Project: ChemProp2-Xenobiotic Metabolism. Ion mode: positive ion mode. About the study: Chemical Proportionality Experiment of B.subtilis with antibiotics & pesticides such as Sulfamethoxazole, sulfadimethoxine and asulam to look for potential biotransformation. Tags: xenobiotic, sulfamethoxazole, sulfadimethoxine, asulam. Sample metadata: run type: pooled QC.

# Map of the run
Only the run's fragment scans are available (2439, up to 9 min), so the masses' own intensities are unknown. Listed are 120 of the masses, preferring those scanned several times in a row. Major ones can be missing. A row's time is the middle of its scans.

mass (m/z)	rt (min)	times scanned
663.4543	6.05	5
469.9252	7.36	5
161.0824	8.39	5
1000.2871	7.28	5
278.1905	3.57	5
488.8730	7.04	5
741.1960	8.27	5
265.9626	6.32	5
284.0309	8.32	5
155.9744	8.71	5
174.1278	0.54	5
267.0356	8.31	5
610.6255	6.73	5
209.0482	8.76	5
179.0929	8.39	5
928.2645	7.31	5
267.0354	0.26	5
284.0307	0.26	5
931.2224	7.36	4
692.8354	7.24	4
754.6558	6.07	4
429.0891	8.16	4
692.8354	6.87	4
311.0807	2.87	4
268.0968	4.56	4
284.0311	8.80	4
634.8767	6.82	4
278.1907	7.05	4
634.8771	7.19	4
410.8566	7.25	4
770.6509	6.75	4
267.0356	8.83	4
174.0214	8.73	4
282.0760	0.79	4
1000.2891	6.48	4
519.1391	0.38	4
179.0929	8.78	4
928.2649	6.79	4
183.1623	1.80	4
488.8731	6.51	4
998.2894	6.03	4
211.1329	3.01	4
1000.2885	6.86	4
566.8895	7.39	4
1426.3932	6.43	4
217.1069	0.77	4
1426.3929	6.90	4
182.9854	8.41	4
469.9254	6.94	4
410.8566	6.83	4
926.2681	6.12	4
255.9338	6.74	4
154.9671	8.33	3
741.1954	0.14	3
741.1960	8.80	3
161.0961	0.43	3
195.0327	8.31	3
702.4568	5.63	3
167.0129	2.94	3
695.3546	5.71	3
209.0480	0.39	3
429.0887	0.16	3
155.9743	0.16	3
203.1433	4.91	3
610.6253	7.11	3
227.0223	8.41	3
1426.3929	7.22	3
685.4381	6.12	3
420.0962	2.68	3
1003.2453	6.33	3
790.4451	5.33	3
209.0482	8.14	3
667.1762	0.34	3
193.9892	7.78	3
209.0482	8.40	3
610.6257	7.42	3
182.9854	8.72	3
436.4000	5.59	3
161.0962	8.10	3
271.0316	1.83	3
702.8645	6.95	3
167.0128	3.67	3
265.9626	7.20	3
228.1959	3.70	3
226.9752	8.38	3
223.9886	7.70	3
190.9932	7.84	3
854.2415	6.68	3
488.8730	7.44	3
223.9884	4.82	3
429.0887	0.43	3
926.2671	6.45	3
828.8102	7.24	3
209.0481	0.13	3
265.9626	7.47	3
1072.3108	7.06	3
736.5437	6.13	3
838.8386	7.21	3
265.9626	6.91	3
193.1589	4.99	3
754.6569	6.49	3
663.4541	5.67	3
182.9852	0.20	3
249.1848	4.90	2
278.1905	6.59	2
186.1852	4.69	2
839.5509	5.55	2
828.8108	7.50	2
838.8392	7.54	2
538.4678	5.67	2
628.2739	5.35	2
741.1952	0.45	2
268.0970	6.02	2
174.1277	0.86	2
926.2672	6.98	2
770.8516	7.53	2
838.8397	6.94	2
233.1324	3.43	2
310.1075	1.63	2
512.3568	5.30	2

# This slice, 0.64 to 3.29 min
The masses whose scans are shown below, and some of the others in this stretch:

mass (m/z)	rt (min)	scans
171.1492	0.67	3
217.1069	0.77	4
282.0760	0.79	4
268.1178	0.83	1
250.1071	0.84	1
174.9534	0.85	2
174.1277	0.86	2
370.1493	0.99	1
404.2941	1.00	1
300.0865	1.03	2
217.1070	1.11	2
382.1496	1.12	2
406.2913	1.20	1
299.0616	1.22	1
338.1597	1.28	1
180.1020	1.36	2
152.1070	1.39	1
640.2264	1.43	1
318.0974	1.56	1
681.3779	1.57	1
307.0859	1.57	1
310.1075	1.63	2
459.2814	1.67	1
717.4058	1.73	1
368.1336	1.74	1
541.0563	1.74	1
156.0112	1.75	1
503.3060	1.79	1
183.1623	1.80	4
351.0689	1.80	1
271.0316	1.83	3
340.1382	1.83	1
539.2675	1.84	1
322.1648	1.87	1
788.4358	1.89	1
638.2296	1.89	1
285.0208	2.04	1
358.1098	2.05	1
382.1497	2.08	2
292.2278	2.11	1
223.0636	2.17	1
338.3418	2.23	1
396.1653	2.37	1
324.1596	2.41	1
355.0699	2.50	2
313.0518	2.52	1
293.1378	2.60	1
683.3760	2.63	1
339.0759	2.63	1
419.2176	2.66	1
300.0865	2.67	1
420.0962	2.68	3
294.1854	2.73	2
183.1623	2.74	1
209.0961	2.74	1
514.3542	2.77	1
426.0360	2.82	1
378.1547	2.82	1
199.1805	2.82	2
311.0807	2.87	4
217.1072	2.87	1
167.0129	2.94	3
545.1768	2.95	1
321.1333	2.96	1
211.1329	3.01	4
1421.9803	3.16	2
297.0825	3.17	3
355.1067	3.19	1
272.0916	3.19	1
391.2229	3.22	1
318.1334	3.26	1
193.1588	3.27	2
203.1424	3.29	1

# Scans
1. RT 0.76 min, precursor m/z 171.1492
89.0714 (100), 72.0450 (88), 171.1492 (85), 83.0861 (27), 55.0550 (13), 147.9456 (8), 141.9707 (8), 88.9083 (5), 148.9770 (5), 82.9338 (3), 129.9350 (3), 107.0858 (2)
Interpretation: C9H19N2O+; most likely C9H18N2O as [M+H]+. No structure assigned. Confidence 0.89.
Peak assignments: 55.0550 = C4H7+; 72.0450 = C3H6NO+; 83.0861 = C6H11+; 89.0714 = C3H9N2O+; 171.1492 = C9H19N2O+ (precursor)
Chance of each structure for C9H18N2O [M+H]+: 3-Cyclohexyl-1,1-dimethylurea, CN(C)C(=O)NC1CCCCC1: 0.14; none of these: 0.86

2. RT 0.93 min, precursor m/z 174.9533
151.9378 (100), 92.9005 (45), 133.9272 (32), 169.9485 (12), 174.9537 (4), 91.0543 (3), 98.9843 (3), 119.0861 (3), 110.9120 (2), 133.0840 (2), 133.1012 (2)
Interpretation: Reads as inorganic or metal-containing ion. Confidence 0.80.

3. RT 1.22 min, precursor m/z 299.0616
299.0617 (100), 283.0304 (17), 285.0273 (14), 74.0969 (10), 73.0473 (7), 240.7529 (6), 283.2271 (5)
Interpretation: [M+H]+ of C12H15N2O3PS; best candidate, uncertain: Quinalphos, CCOP(=S)(OCC)Oc1cnc2ccccc2n1.

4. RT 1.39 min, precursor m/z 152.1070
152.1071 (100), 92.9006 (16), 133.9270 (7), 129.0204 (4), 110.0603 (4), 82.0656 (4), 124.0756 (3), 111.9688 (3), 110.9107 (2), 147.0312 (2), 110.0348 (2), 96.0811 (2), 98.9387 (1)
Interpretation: The ion is C9H14NO+.

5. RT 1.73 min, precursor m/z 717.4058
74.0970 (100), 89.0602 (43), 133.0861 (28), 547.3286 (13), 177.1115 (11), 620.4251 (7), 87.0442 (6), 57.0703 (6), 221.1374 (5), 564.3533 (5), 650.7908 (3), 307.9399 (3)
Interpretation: Fragments with one fitting formula: 133.0861 C6H13O3+, 89.0602 C4H9O2+, 87.0442 C4H7O2+, 74.0970 C4H12N+, 57.0703 C4H9+.

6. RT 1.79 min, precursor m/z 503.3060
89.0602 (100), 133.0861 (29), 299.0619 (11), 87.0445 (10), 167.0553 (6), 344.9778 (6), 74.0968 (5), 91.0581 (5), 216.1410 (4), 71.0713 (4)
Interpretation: Likely undecaethylene glycol, OCCOCCOCCOCCOCCOCCOCCOCCOCCOCCOCCO (C22H46O12, [M+H]+). Confidence 0.84. Class: Organooxygen compounds.
Peak assignments: 87.0445 = C4H7O2+; 89.0602 = C4H9O2+ (piece *CCOCCO); 133.0861 = C6H13O3+ (piece *CCOCCOCCO); 167.0553 = C5H11O6+
Chance of each structure for C22H46O12 [M+H]+: undecaethylene glycol, OCCOCCOCCOCCOCCOCCOCCOCCOCCOCCOCCO: 0.84; none of these: 0.16

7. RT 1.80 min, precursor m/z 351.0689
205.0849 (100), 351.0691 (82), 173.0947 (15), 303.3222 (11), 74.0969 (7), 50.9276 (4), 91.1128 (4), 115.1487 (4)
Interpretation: Fragments with one fitting formula: 74.0969 C4H12N+. Formula candidates: C14H16NaO9+ 0.13.

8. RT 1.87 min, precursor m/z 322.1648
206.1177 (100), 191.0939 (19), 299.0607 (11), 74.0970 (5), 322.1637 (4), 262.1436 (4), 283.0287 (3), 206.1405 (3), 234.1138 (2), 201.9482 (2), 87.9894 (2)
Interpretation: Tentative composition C17H24NO5+. Confidence 0.68.
Peak assignments: 74.0970 = C4H12N+; 191.0939 = C11H13NO2+•; 206.1177 = C12H16NO2+; 322.1637 = C17H24NO5+ (precursor)

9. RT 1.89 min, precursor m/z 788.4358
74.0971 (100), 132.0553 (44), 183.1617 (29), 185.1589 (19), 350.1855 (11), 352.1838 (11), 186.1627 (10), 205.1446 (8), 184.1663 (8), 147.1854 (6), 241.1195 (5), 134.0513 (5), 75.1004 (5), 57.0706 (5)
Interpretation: Fragments with one fitting formula: 74.0971 C4H12N+, 57.0706 C4H9+.

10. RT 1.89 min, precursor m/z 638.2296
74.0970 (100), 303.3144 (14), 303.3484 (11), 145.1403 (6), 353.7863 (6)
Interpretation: Fragments with one fitting formula: 74.0970 C4H12N+. Formula candidates: C26H40NO17+ 0.34.

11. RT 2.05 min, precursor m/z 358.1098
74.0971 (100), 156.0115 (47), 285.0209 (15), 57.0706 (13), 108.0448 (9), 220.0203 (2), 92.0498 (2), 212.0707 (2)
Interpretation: Fragments with one fitting formula: 108.0448 C6H6NO+, 74.0971 C4H12N+, 57.0706 C4H9+.

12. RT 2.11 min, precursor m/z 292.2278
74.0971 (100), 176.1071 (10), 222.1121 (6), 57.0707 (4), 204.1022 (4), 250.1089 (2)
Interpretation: Tentative composition C18H30NO2+. Confidence 0.75.
Peak assignments: 57.0707 = C4H9+; 74.0971 = C4H12N+; 176.1071 = C11H14NO+

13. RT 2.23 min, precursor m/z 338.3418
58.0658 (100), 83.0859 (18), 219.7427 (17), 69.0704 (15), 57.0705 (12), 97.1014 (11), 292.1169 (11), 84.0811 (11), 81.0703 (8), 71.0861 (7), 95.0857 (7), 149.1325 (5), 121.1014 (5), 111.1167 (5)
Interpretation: C22H44NO+; most likely C22H43NO as [M+H]+. No structure assigned. Confidence 0.79.
Peak assignments: 57.0705 = C4H9+; 58.0658 = C3H8N+; 69.0704 = C5H9+; 71.0861 = C5H11+; 81.0703 = C6H9+; 83.0859 = C6H11+; 84.0811 = C5H10N+; 95.0857 = C7H11+; 97.1014 = C7H13+; 111.1167 = C8H15+; 121.1014 = C9H13+; 149.1325 = C11H17+

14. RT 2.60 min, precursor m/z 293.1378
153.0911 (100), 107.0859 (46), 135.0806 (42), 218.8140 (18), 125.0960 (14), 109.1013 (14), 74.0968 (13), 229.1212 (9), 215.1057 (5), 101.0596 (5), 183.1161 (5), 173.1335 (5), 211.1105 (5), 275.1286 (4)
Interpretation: C16H21O5+; most likely C16H20O5 as [M+H]+. No structure assigned. Confidence 0.89.
Peak assignments: 101.0596 = C5H9O2+; 107.0859 = C8H11+; 109.1013 = C8H13+; 125.0960 = C8H13O+; 135.0806 = C9H11O+; 153.0911 = C9H13O2+; 173.1335 = C13H17+; 275.1286 = C16H19O4+

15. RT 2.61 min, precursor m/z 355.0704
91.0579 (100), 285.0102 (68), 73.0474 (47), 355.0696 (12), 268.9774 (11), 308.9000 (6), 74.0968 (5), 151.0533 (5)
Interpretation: Reads as siloxane background ion. Confidence 0.95.

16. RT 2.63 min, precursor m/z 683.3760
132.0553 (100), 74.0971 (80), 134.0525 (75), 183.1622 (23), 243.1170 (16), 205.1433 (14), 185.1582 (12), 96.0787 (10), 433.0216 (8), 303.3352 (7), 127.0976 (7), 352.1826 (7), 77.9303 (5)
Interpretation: Fragments with one fitting formula: 127.0976 C5H11N4+, 74.0971 C4H12N+.

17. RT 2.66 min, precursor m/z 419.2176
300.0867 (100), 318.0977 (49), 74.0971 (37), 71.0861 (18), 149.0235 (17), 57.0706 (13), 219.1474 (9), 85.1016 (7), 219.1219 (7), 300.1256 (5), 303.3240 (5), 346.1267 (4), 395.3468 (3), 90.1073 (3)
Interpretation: Fragments with one fitting formula: 85.1016 C6H13+, 74.0971 C4H12N+, 71.0861 C5H11+, 57.0706 C4H9+. Formula candidates: C22H31N2O6+ 0.29.

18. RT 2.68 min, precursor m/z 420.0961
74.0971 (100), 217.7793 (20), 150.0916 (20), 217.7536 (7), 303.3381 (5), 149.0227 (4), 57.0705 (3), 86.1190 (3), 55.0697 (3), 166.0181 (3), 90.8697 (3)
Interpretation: Formula candidates: C19H19ClN3O6+ 0.54. If right, neutral C19H18ClN3O6, [M+H]+. If C19H19ClN3O6+: assigned ions: 150.0916 C9H12NO+, 74.0971 C4H12N+.

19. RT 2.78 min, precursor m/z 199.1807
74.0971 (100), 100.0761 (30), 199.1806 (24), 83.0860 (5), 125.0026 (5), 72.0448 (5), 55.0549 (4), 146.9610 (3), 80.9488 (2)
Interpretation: C11H23N2O+; most likely C11H22N2O as [M+H]+. No structure assigned. Confidence 0.96. Class: Organic carbonic acids and derivatives.
Peak assignments: 72.0448 = C3H6NO+; 74.0971 = C4H12N+; 83.0860 = C6H11+; 100.0761 = C5H10NO+; 199.1806 = C11H23N2O+ (precursor)
Chance of each structure for C11H22N2O [M+H]+: 3-cyclohexyl-1,1-diethylurea, CCN(CC)C(=O)NC1CCCCC1: 0.20; none of these: 0.80

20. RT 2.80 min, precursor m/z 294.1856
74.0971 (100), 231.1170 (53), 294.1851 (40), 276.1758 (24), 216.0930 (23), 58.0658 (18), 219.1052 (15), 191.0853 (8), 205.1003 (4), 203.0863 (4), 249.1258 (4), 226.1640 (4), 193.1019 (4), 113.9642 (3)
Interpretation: C20H24NO+; most likely C20H23NO as [M+H]+. No structure assigned. Confidence 0.98. Class: Dibenzocycloheptenes.
Peak assignments: 58.0658 = C3H8N+; 74.0971 = C4H12N+; 191.0853 = C15H11+; 219.1052 = C16H13N+•; 231.1170 = C18H15+; 276.1758 = C20H22N+; 294.1851 = C20H24NO+ (precursor)
Chance of each structure for C20H23NO [M+H]+: E-10-Hydroxyamitriptyline, CN(C)CCC=C1c2ccccc2CC(O)c2ccccc21: 0.41; CN(C)CCCC1(O)C=c2ccccc2=Cc2ccccc21: 0.11; CN(C)CCCC1(O)c2ccccc2C=Cc2ccccc21: 0.04; none of these: 0.44

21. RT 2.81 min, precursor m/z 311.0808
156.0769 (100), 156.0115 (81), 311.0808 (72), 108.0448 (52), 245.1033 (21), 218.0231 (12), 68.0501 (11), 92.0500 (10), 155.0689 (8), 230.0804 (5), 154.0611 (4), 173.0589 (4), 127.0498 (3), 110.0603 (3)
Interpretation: C12H14N4O4S, seen as [M+H]+. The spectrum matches Sulfadimethoxine, COc1cc(NS(=O)(=O)c2ccc(N)cc2)nc(OC)n1 (MSI level 2). Ambiguous: Sulfadoxine (COc1ncnc(NS(=O)(=O)c2ccc(N)cc2)c1OC) fits too. (Benzene and substituted derivatives).
Peak assignments: 68.0501 = C4H6N+; 92.0500 = C6H6N+; 108.0448 = C6H6NO+; 110.0603 = C6H8NO+; 127.0498 = C5H7N2O2+; 154.0611 = C6H8N3O2+; 156.0115 = C6H6NO2S+; 156.0769 = C6H10N3O2+; 218.0231 = C6H8N3O4S+; 245.1033 = C12H13N4O2+; 311.0808 = C12H15N4O4S+ (precursor)

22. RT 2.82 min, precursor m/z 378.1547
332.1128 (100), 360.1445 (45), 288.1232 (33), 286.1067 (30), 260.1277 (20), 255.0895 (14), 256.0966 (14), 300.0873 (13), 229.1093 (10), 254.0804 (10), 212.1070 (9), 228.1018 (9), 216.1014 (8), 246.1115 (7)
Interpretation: C19H24NO7+; most likely C19H23NO7 as [M+H]+. No structure assigned. Confidence 0.89.
Peak assignments: 212.1070 = C14H14NO+; 228.1018 = C14H14NO2+; 255.0895 = C15H13NO3+•; 256.0966 = C15H14NO3+; 286.1067 = C13H18O7+•; 288.1232 = C16H18NO4+; 300.0873 = C16H14NO5+; 332.1128 = C17H18NO6+; 360.1445 = C19H22NO6+

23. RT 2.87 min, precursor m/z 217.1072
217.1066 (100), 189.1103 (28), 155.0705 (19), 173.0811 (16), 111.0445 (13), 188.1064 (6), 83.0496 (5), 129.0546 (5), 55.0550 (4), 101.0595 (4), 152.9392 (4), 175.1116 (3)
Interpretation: C10H17O5+; most likely C10H16O5 as [M+H]+. No structure assigned. Confidence 0.75.
Peak assignments: 55.0550 = C4H7+; 83.0496 = C5H7O+; 101.0595 = C5H9O2+; 111.0445 = C6H7O2+; 129.0546 = C6H9O3+; 155.0705 = C8H11O3+; 173.0811 = C8H13O4+; 217.1066 = C10H17O5+ (precursor)

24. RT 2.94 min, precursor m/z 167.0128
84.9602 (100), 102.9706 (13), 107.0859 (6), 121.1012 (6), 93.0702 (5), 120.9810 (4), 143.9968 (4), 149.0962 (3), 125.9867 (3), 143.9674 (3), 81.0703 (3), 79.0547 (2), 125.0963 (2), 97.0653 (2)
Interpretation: Probably not a sample metabolite as such: calcium adduct ion, CaC5H7N2O2+. Confidence 0.54.

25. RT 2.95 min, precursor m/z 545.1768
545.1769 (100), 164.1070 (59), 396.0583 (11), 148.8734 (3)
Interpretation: Tentative composition C27H33N2O6S2+. Confidence 0.78. Class: Benzene and substituted derivatives.
Peak assignments: 164.1070 = C10H14NO+; 396.0583 = C17H18NO6S2+; 545.1769 = C27H33N2O6S2+ (precursor)

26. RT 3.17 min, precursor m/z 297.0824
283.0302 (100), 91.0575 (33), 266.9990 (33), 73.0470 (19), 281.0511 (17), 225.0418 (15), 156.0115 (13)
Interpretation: Probably not a sample metabolite as such: iron adduct ion, FeC10H25O4S+. Confidence 0.68.

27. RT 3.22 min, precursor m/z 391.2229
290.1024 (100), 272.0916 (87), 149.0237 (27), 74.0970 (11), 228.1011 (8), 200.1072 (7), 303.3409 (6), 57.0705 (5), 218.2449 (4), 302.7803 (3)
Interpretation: Fragments with one fitting formula: 74.0970 C4H12N+, 57.0705 C4H9+. Formula candidates: C21H31N2O5+ 0.26.

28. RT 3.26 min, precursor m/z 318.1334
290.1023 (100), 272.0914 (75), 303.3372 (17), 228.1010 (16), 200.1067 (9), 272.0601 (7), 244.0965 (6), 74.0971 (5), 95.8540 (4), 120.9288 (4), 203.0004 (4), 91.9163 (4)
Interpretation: C17H20NO5+; most likely C17H19NO5 as [M+H]+. No structure assigned. Confidence 0.84.
Peak assignments: 74.0971 = C4H12N+; 200.1067 = C13H14NO+; 244.0965 = C14H14NO3+; 272.0914 = C15H14NO4+; 290.1023 = C15H16NO5+

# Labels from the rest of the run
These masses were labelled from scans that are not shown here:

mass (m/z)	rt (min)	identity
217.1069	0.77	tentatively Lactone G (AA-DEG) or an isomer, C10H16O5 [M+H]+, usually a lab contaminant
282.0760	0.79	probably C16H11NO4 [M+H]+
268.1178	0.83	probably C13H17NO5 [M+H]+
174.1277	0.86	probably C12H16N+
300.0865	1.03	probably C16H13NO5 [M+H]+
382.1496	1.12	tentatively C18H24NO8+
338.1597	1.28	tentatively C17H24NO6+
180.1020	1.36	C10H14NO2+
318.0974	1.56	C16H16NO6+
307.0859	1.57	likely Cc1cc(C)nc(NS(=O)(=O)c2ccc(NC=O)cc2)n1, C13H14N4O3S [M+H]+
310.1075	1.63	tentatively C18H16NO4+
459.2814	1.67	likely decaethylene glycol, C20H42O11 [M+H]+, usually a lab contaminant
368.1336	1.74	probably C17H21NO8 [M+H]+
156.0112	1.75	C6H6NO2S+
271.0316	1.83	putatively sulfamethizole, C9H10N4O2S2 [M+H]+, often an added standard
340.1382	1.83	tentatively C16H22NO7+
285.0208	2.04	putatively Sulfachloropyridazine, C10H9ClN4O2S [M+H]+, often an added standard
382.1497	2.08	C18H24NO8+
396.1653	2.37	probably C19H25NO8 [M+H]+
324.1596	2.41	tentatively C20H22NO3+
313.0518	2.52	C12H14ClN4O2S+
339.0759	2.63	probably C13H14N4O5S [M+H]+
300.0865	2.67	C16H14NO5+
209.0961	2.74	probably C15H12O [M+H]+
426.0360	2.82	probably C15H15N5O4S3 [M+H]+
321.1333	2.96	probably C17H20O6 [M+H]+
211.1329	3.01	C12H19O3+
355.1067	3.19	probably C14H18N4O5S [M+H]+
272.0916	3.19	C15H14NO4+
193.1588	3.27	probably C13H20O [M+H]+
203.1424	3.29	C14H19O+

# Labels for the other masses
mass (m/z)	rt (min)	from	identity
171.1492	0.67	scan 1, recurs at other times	probably C9H18N2O [M+H]+ (perhaps background, or a peak's tail)
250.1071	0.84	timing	probably [M+H-H2O]+ of the molecule that gives 268.1178 (C13H17NO5)
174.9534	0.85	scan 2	probably an inorganic or metal-containing ion
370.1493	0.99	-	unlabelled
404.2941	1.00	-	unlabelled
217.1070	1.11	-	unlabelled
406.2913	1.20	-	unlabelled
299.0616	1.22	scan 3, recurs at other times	tentatively Quinalphos, C12H15N2O3PS [M+H]+ (perhaps background, or a peak's tail)
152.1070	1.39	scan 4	probably C9H14NO+
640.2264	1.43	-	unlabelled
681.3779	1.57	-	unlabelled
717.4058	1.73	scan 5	unlabelled
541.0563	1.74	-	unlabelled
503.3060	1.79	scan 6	likely undecaethylene glycol, C22H46O12 [M+H]+, usually a lab contaminant
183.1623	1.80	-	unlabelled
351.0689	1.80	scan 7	unlabelled
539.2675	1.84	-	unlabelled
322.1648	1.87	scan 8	tentatively C17H24NO5+
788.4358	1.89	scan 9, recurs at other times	unlabelled (perhaps background, or a peak's tail)
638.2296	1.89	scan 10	unlabelled
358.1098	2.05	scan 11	unlabelled
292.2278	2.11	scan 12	tentatively C18H30NO2+
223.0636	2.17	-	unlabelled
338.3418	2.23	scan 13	probably C22H43NO [M+H]+
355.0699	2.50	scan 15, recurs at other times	probably a siloxane background ion (perhaps background, or a peak's tail)
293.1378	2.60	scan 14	probably C16H20O5 [M+H]+
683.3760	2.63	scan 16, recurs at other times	unlabelled (perhaps background, or a peak's tail)
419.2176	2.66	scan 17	unlabelled
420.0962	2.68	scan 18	unlabelled
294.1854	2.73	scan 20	probably C20H23NO [M+H]+
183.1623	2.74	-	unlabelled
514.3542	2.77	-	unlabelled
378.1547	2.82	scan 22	probably C19H23NO7 [M+H]+
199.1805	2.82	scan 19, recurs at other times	probably C11H22N2O [M+H]+ (perhaps background, or a peak's tail)
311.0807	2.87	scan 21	putatively Sulfadimethoxine or an isomer, C12H14N4O4S [M+H]+, often an added standard
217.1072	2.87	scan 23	probably C10H16O5 [M+H]+
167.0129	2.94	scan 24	probably a calcium adduct ion
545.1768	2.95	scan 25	tentatively C27H33N2O6S2+
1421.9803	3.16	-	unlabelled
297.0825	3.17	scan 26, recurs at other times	probably an iron adduct ion (perhaps background, or a peak's tail)
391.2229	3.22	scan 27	unlabelled
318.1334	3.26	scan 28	probably C17H19NO5 [M+H]+

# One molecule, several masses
- At 0.83 min, 2 masses probably come from one molecule, C13H17NO5: 268.1178 [M+H]+ and 250.1071 [M+H-H2O]+.